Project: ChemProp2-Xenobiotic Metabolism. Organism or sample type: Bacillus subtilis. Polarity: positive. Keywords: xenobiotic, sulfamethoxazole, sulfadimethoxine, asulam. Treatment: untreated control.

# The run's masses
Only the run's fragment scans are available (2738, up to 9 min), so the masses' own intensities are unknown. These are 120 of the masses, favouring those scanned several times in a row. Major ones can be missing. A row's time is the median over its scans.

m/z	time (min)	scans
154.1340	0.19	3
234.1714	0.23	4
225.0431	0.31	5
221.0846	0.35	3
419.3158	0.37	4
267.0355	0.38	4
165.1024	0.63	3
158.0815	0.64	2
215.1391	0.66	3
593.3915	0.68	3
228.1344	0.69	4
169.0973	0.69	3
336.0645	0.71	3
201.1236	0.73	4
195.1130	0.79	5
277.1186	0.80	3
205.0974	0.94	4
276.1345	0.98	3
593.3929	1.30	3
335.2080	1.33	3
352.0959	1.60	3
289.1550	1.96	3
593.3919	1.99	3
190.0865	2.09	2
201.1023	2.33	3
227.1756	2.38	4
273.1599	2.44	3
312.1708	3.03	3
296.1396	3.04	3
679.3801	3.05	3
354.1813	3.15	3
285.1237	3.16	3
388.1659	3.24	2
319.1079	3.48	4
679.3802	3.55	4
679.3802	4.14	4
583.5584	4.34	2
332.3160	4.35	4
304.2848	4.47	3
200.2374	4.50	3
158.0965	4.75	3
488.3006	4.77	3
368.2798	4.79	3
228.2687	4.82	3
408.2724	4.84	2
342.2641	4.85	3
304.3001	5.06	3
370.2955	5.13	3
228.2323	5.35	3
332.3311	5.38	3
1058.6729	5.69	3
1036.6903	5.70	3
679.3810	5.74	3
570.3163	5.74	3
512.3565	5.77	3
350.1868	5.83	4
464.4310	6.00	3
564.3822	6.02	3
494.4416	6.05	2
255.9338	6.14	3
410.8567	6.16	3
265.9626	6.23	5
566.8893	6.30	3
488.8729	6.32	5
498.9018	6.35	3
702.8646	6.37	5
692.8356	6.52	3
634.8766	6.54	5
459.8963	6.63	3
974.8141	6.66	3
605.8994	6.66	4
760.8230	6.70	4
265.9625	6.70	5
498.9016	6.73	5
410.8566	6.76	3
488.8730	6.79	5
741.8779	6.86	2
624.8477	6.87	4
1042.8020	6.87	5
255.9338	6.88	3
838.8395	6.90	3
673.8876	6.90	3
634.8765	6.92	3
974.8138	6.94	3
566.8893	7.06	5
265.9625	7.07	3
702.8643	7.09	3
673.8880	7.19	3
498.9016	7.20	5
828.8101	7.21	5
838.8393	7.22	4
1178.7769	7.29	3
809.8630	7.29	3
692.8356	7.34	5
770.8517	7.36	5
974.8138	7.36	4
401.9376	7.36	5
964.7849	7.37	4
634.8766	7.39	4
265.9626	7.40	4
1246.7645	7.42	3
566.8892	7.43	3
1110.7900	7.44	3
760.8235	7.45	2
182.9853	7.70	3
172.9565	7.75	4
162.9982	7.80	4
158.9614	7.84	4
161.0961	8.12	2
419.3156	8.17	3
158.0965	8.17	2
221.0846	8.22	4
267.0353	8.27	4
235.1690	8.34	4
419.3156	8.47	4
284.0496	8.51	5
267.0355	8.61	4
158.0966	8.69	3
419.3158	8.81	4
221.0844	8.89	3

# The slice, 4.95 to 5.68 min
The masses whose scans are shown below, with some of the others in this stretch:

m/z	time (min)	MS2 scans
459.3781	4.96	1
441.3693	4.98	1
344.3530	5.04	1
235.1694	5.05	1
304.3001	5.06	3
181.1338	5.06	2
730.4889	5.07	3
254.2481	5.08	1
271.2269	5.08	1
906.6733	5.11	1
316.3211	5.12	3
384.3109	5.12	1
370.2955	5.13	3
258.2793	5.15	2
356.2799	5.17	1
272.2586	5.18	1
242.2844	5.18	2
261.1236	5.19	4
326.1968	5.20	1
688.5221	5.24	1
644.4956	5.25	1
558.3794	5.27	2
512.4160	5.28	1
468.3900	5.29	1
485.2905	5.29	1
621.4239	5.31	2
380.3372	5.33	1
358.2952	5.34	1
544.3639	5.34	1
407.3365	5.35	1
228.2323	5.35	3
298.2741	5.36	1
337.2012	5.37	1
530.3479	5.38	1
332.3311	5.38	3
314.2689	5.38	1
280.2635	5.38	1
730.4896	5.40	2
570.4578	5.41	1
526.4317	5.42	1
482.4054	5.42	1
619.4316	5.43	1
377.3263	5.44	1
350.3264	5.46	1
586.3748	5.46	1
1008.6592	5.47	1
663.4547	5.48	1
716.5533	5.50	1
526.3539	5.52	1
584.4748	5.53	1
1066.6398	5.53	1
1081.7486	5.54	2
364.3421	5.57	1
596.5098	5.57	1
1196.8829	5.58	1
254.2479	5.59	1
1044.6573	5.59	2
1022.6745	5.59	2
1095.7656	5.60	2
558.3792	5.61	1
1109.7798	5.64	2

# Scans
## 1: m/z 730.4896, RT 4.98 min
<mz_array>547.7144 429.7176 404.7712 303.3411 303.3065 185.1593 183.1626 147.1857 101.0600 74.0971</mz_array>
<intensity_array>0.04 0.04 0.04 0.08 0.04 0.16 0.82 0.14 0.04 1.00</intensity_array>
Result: Candidate ion formulas, none certain: C42H68NO9+, score 0.40. Low-mass fragments fit 74.0971 C4H12N+.

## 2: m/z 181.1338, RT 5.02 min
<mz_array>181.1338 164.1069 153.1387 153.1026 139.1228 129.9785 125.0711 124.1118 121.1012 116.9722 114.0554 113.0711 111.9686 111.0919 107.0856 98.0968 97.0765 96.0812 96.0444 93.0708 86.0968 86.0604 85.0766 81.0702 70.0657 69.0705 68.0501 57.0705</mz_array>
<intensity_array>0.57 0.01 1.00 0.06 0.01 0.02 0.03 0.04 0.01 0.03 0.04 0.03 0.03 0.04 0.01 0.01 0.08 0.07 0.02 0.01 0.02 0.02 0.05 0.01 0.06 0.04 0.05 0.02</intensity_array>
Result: Composition C10H17N2O+; not identified further. (p = 1.00). Likely class: Carboxylic acids and derivatives.
Peak formulas, by exact mass:
m/z 68.0501 C4H6N+
m/z 70.0657 C4H8N+
m/z 85.0766 C4H9N2+ loss of C6H8O
m/z 96.0812 C6H10N+ loss of C4H7NO
m/z 97.0765 C5H9N2+ loss of C5H8O
m/z 124.1118 C8H14N+ loss of C2H3NO
m/z 153.1026 C8H13N2O+ loss of C2H4
m/z 153.1387 C9H17N2+ loss of CO
m/z 181.1338 C10H17N2O+ (precursor)

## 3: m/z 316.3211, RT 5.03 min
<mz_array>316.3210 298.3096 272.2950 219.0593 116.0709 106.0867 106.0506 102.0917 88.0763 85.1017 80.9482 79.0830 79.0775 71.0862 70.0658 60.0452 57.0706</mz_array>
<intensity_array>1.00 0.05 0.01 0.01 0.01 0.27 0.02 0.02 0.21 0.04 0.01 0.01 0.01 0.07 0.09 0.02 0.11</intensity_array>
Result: Composition C19H42NO2+; not identified further. (p = 1.00).
Peak formulas, by exact mass:
m/z 57.0706 C4H9+
m/z 71.0862 C5H11+
m/z 85.1017 C6H13+
m/z 316.3210 C19H42NO2+ (precursor)

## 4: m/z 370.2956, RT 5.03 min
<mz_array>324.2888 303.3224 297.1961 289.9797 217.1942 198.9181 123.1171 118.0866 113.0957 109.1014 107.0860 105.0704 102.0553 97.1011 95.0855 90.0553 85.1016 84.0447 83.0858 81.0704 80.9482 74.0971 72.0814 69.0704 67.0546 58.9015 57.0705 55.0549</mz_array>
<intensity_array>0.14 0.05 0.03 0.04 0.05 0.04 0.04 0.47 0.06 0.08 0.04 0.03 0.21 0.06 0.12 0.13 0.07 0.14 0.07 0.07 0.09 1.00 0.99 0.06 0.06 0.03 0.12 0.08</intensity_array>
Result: Composition C21H40NO4+; not identified further. (p = 1.00). Likely class: Carboxylic acids and derivatives.
Peak formulas, by exact mass:
m/z 55.0549 C4H7+
m/z 57.0705 C4H9+
m/z 67.0546 C5H7+
m/z 69.0704 C5H9+
m/z 72.0814 C4H10N+
m/z 74.0971 C4H12N+
m/z 81.0704 C6H9+
m/z 83.0858 C6H11+
m/z 84.0447 C4H6NO+
m/z 85.1016 C6H13+
m/z 90.0553 C3H8NO2+
m/z 95.0855 C7H11+
m/z 97.1011 C7H13+
m/z 102.0553 C4H8NO2+
m/z 109.1014 C8H13+
m/z 113.0957 C7H13O+
m/z 118.0866 C5H12NO2+

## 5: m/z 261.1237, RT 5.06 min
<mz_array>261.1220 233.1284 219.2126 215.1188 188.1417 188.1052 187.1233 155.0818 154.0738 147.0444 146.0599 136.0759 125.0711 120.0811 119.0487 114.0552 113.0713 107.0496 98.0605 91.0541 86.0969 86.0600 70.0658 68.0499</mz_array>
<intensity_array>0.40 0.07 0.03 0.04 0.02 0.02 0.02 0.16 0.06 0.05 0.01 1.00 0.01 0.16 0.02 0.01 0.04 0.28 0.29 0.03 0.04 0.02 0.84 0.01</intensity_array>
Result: C14H16N2O3, seen as [M+H]+. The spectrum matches cyclo(tyrosyl-prolyl), O=C1C(Cc2ccc(O)cc2)N=C(O)C2CCCN12 (MSI level 2). Stereochemistry is not determined.
Peak formulas, by exact mass:
m/z 70.0658 C4H8N+ pyrrolinium (proline/pyrrolidine immonium)
m/z 98.0605 C5H8NO+
m/z 107.0496 C7H7O+ hydroxybenzyl
m/z 113.0713 C5H9N2O+
m/z 119.0487 C8H7O+
m/z 136.0759 C8H10NO+ tyrosine immonium
m/z 147.0444 C9H7O2+
m/z 155.0818 C7H11N2O2+ (*C1N=C(O)C2CCCN2C1=O)
m/z 233.1284 C13H17N2O2+ loss of CO
m/z 261.1220 C14H17N2O3+ (precursor)

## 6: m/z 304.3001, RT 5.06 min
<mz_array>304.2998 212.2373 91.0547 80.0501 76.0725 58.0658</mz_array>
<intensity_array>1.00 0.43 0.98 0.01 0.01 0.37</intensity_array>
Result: Benzododecinium, CCCCCCCCCCCC[N+](C)(C)Cc1ccccc1 or a close isomer (C21H38N, [M]+). (p = 0.97). Likely class: Benzene and substituted derivatives.
Peak formulas, by exact mass:
m/z 58.0658 C3H8N+
m/z 91.0547 C7H7+
m/z 212.2373 C14H30N+ loss of C7H8
m/z 304.2998 C21H38N+ (precursor)

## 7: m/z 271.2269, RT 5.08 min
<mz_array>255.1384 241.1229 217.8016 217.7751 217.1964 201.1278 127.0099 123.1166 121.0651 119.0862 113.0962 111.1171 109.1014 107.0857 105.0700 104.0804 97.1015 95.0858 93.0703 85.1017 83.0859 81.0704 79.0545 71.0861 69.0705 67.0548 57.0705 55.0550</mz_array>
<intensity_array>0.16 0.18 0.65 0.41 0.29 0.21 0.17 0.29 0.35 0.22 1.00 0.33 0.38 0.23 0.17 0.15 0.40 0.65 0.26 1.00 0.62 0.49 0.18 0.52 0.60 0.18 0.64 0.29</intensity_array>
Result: Likely formula C16H30O3 ([M+H]+, ion C16H31O3+). (p = 0.89).
Peak formulas, by exact mass:
m/z 55.0550 C4H7+
m/z 57.0705 C4H9+
m/z 67.0548 C5H7+
m/z 69.0705 C5H9+
m/z 71.0861 C5H11+
m/z 79.0545 C6H7+
m/z 81.0704 C6H9+
m/z 83.0859 C6H11+
m/z 85.1017 C6H13+
m/z 93.0703 C7H9+
m/z 95.0858 C7H11+
m/z 97.1015 C7H13+
m/z 105.0700 C8H9+
m/z 107.0857 C8H11+
m/z 109.1014 C8H13+
m/z 111.1171 C8H15+
m/z 113.0962 C7H13O+
m/z 119.0862 C9H11+
m/z 121.0651 C8H9O+
m/z 123.1166 C9H15+
m/z 217.1964 C16H25+ loss of 3 H2O

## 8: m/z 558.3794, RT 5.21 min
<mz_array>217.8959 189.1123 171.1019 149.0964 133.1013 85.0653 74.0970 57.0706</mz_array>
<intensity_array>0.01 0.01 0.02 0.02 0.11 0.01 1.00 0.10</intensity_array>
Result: Candidate ion formulas, none certain: C33H52NO6+, score 0.86. Assuming C33H52NO6+: assigned ions: 133.1013 C10H13+, 74.0970 C4H12N+, 57.0706 C4H9+.

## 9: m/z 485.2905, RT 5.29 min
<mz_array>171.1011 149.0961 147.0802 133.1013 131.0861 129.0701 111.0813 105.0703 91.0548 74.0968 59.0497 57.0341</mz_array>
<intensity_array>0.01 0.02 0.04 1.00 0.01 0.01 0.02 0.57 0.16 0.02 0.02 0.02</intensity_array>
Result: [M+H]+ of C29H40O6, probably CCCc1ccc(C2OC(C(O)CO)C3OC(c4ccc(CCC)cc4)OC(CCC)C3O2)cc1. (p = 0.85). Likely class: Benzene and substituted derivatives.
Structure candidates for C29H40O6 [M+H]+, most likely first:
CCCc1ccc(C2OC(C(O)CO)C3OC(c4ccc(CCC)cc4)OC(CCC)C3O2)cc1, p=0.85
not listed, p=0.15
Peak formulas, by exact mass:
m/z 91.0548 C7H7+ benzyl/tropylium
m/z 105.0703 C8H9+
m/z 133.1013 C10H13+

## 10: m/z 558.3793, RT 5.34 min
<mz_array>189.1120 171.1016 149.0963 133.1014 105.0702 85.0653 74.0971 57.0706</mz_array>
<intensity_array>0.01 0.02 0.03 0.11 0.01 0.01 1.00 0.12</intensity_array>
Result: Candidate ion formulas, none certain: C33H52NO6+, score 0.88. Assuming C33H52NO6+: assigned ions: 133.1014 C10H13+, 74.0971 C4H12N+, 57.0706 C4H9+.

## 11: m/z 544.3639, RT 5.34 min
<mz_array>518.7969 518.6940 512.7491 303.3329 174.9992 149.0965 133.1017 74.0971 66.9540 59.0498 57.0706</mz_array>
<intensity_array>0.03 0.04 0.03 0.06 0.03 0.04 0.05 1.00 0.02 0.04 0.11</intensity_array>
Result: Tentative composition C32H50NO6+. (p = 0.66).
Peak formulas, by exact mass:
m/z 57.0706 C4H9+
m/z 59.0498 C3H7O+
m/z 74.0971 C4H12N+
m/z 133.1017 C10H13+

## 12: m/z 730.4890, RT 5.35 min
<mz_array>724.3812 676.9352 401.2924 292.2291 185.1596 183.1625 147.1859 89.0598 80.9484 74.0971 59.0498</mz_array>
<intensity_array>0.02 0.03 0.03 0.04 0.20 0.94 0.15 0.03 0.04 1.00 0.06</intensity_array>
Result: Candidate ion formulas, none certain: C42H68NO9+, score 0.52. If right, neutral C42H67NO9, [M+H]+. Assuming C42H68NO9+: fragment formulas: 74.0971 C4H12N+, 59.0498 C3H7O+.

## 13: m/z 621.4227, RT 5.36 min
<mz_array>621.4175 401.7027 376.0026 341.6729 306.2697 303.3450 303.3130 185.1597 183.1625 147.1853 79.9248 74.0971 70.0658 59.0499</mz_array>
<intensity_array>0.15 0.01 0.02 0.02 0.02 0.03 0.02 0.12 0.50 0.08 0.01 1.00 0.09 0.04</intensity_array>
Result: Candidate ion formulas, none certain: C33H57N4O7+, score 0.10. Low-mass fragments fit 74.0971 C4H12N+, 70.0658 C4H8N+.

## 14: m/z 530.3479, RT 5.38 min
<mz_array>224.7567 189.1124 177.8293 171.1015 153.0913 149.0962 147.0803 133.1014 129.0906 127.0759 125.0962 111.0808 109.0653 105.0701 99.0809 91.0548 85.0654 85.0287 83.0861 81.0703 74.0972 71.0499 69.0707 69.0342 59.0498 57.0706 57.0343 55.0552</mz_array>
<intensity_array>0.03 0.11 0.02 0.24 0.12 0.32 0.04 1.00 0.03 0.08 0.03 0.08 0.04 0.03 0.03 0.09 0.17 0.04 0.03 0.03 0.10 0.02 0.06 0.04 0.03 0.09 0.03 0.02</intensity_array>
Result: Likely formula C31H44O6 ([M+NH4]+, ion C31H48NO6+). (p = 0.89).
Peak formulas, by exact mass:
m/z 57.0706 C4H9+
m/z 69.0342 C4H5O+
m/z 69.0707 C5H9+
m/z 85.0654 C5H9O+
m/z 91.0548 C7H7+
m/z 109.0653 C7H9O+
m/z 111.0808 C7H11O+
m/z 127.0759 C7H11O2+
m/z 133.1014 C10H13+
m/z 147.0803 C10H11O+
m/z 149.0962 C10H13O+
m/z 153.0913 C9H13O2+
m/z 171.1015 C9H15O3+
m/z 189.1124 C9H17O4+

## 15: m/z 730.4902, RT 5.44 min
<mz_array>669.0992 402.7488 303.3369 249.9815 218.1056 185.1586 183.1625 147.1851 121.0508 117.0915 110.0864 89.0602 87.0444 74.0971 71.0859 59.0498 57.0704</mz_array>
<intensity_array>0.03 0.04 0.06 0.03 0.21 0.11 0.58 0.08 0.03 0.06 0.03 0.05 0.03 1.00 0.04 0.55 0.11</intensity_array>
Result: Low-mass fragments fit 117.0915 C6H13O2+, 74.0971 C4H12N+, 57.0704 C4H9+.

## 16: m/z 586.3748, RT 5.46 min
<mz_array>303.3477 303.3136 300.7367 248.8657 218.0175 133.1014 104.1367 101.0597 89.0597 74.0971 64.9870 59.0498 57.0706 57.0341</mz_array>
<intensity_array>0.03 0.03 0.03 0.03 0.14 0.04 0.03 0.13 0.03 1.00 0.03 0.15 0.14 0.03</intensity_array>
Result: Candidate ion formulas, none certain: C34H52NO7+, score 0.51. Assuming C34H52NO7+: assigned ions: 133.1014 C10H13+, 101.0597 C5H9O2+, 74.0971 C4H12N+, 59.0498 C3H7O+, 57.0706 C4H9+.

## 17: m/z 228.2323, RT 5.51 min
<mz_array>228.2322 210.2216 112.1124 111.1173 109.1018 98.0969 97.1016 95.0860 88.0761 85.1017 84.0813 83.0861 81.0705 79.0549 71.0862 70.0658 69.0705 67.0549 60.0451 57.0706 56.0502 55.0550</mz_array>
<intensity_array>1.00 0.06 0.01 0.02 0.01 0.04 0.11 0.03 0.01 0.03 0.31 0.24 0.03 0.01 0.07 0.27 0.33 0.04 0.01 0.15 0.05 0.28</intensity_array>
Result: Likely formula C14H29NO ([M+H]+, ion C14H30NO+). (p = 0.86).
Peak formulas, by exact mass:
m/z 55.0550 C4H7+
m/z 56.0502 C3H6N+
m/z 57.0706 C4H9+
m/z 67.0549 C5H7+
m/z 69.0705 C5H9+
m/z 70.0658 C4H8N+
m/z 71.0862 C5H11+
m/z 81.0705 C6H9+
m/z 83.0861 C6H11+
m/z 84.0813 C5H10N+
m/z 85.1017 C6H13+
m/z 95.0860 C7H11+
m/z 97.1016 C7H13+
m/z 98.0969 C6H12N+
m/z 111.1173 C8H15+
m/z 210.2216 C14H28N+ loss of H2O
m/z 228.2322 C14H30NO+ (precursor)

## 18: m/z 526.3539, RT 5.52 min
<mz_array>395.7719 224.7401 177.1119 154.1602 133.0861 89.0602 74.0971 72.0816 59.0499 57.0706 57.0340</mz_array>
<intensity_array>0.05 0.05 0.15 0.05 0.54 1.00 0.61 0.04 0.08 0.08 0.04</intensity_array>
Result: Low-mass fragments fit 133.0861 C6H13O3+, 89.0602 C4H9O2+, 74.0971 C4H12N+. Possible markers: 133.0861 (polyethylene glycol unit), 89.0602 (polyethylene glycol unit).

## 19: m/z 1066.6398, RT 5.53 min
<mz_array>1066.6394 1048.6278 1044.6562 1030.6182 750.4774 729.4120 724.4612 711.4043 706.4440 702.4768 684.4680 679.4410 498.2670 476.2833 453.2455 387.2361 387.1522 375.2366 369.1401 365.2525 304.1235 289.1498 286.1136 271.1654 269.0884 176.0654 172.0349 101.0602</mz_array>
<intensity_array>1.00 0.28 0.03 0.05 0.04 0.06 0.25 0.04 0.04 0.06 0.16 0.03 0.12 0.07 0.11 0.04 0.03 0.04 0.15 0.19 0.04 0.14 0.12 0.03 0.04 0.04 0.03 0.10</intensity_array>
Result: Neutral losses: 2 H2O to 1030.6182. Low-mass fragments fit 101.0602 C5H9O2+.

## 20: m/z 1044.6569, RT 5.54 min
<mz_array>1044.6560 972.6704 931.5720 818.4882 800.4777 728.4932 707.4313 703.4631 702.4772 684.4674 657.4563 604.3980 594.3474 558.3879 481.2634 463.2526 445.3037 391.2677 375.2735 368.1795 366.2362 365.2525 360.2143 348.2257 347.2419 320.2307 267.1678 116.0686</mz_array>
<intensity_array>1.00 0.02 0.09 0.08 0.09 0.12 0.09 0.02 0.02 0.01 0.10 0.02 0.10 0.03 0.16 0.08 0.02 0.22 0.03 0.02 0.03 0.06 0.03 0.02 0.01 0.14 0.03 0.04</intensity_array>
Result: [M+Na]+ of Surfactin B (C52H91N7O13); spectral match. CC(C)CCCCCCCCC1CC(=O)NC(CCC(=O)O)C(=O)NC(CC(C)C)C(=O)NC(CC(C)C)C(=O)NC(C(C)C)C(=O)NC(CC(=O)O)C(=O)NC(CC(C)C)C(=O)NC(CC(C)C)C(=O)O1 Chain isomers are possible.
Peak formulas, by exact mass:
m/z 375.2735 C19H36N4NaO2+
m/z 931.5720 C46H80N6NaO12+
m/z 1044.6560 C52H91N7NaO13+ (precursor)

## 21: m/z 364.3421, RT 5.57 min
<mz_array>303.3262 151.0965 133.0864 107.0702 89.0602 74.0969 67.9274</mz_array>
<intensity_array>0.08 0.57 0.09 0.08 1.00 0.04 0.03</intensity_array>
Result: [M+NH4]+ of C20H42O4; a weak lead is 2-[2-(2-tetradecoxyethoxy)ethoxy]ethanol, CCCCCCCCCCCCCCOCCOCCOCCO or something close to it. (p = 0.59).
Peak formulas, by exact mass:
m/z 107.0702 C4H11O3+
m/z 151.0965 C6H15O4+

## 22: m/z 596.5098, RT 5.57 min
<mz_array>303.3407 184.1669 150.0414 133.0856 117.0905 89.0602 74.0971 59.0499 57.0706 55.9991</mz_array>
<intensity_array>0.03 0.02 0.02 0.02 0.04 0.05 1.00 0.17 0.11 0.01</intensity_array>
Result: Tentative composition C32H70NO8+. This spectrum alone may not be enough to confirm it. (p = 0.59).
Peak formulas, by exact mass:
m/z 57.0706 C4H9+
m/z 59.0499 C3H7O+

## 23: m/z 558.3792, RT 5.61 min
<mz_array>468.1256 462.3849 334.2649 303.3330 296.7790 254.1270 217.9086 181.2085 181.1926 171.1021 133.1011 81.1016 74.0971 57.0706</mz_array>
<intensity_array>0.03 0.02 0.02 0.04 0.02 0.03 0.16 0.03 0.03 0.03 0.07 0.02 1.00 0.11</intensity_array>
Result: Candidate ion formulas, none certain: C33H52NO6+, score 0.38. Low-mass fragments fit 133.1011 C10H13+, 74.0971 C4H12N+.

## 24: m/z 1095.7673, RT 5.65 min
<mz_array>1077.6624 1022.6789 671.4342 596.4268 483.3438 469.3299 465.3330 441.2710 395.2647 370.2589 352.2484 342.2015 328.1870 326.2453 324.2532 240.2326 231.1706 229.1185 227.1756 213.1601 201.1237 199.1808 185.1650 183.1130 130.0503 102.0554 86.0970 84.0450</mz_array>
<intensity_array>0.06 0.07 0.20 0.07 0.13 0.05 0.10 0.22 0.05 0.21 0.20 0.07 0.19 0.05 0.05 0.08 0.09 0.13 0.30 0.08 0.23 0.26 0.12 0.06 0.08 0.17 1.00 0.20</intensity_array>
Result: Tentative composition C56H103N8O13+. (p = 0.53).
Peak formulas, by exact mass:
m/z 84.0450 C4H6NO+
m/z 86.0970 C5H12N+
m/z 102.0554 C4H8NO2+
m/z 130.0503 C5H8NO3+
m/z 183.1130 C9H15N2O2+
m/z 185.1650 C10H21N2O+
m/z 199.1808 C11H23N2O+
m/z 201.1237 C9H17N2O3+
m/z 213.1601 C11H21N2O2+
m/z 227.1756 C12H23N2O2+
m/z 229.1185 C10H17N2O4+
m/z 231.1706 C11H23N2O3+
m/z 240.2326 C15H30NO+
m/z 324.2532 C19H34NO3+
m/z 326.2453 C17H32N3O3+
m/z 328.1870 C15H26N3O5+
m/z 352.2484 C20H34NO4+
m/z 370.2589 C20H36NO5+
m/z 395.2647 C19H39O8+
m/z 465.3330 C26H45N2O5+
m/z 469.3299 C26H41N6O2+
m/z 483.3438 C26H47N2O6+
m/z 1022.6789 C52H92N7O13+ loss of C4H11N

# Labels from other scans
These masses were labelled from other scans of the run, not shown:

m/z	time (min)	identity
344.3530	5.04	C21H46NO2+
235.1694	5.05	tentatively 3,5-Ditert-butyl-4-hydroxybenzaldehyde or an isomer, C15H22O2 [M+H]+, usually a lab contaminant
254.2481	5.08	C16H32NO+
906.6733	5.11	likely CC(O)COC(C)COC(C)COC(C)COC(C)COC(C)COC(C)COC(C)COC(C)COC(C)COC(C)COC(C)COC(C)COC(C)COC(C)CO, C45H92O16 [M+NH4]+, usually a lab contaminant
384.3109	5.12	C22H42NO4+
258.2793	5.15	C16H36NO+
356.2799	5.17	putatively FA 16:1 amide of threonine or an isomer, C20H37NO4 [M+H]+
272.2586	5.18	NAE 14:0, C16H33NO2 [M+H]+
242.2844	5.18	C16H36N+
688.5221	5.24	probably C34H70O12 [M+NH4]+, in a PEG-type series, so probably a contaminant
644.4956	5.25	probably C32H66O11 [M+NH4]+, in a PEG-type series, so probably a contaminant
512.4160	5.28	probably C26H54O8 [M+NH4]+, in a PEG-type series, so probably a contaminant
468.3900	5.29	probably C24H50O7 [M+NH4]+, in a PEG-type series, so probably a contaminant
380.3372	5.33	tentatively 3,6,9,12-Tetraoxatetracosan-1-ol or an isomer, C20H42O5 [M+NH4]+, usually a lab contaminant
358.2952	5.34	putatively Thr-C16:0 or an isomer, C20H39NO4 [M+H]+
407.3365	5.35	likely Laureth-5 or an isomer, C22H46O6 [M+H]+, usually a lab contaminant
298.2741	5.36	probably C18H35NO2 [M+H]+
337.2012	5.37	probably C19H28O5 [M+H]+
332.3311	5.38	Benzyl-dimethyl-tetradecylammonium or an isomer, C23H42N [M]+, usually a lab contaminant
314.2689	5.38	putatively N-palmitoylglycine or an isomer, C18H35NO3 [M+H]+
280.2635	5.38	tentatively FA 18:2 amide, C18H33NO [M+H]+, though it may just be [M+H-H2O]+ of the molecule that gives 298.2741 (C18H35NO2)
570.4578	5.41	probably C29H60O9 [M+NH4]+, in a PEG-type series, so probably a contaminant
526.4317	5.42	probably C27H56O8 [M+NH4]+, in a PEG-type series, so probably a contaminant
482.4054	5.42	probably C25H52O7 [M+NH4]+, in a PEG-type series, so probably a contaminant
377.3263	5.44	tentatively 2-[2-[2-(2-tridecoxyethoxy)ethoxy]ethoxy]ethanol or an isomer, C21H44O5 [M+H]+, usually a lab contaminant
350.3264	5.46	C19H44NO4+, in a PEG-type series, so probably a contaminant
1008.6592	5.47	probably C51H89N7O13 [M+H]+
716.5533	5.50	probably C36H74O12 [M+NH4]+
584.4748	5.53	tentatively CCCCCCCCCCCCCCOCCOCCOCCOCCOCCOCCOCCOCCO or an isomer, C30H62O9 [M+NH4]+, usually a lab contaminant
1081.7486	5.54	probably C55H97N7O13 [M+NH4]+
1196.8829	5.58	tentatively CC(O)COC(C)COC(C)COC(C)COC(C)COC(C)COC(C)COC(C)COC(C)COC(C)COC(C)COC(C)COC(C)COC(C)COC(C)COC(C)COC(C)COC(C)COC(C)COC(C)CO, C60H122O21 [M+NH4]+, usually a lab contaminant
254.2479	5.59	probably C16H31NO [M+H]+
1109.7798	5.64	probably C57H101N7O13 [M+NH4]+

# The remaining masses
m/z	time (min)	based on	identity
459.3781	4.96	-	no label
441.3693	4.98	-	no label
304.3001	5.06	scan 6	Benzododecinium or an isomer, C21H38N [M]+, usually a lab contaminant
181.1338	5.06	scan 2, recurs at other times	C10H17N2O+ (perhaps background, or a peak's tail)
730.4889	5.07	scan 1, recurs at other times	no label (perhaps background, or a peak's tail)
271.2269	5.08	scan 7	probably C16H30O3 [M+H]+
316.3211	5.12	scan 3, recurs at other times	C19H42NO2+ (perhaps background, or a peak's tail)
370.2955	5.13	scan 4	C21H40NO4+
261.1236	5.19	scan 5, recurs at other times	putatively cyclo(tyrosyl-prolyl), C14H16N2O3 [M+H]+ (perhaps background, or a peak's tail)
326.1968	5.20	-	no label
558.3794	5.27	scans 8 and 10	no label
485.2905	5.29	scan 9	likely CCCc1ccc(C2OC(C(O)CO)C3OC(c4ccc(CCC)cc4)OC(CCC)C3O2)cc1, C29H40O6 [M+H]+
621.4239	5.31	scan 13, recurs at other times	no label (perhaps background, or a peak's tail)
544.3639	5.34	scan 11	tentatively C32H50NO6+
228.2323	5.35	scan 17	probably C14H29NO [M+H]+
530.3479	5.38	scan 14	probably C31H44O6 [M+NH4]+
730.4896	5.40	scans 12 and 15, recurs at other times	no label (perhaps background, or a peak's tail)
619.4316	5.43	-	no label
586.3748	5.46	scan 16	no label
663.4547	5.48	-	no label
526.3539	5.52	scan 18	no label
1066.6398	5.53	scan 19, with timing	probably [M+2Na-H]+ of the molecule that gives 1044.6573 (putatively Surfactin B or an isomer)
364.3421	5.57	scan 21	tentatively 2-[2-(2-tetradecoxyethoxy)ethoxy]ethanol or an isomer, C20H42O4 [M+NH4]+, usually a lab contaminant
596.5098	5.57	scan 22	tentatively C32H70NO8+
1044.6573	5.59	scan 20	putatively Surfactin B or an isomer, C52H91N7O13 [M+Na]+
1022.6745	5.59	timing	probably [M+H]+ of the molecule that gives 1044.6573 (putatively Surfactin B or an isomer)
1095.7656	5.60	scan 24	tentatively C56H103N8O13+
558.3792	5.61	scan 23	no label

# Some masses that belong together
- At 5.59 min, 3 masses probably come from one molecule, putatively Surfactin B or an isomer (C52H91N7O13): 1044.6573 [M+Na]+, 1022.6745 [M+H]+ and 1066.6398 [M+2Na-H]+.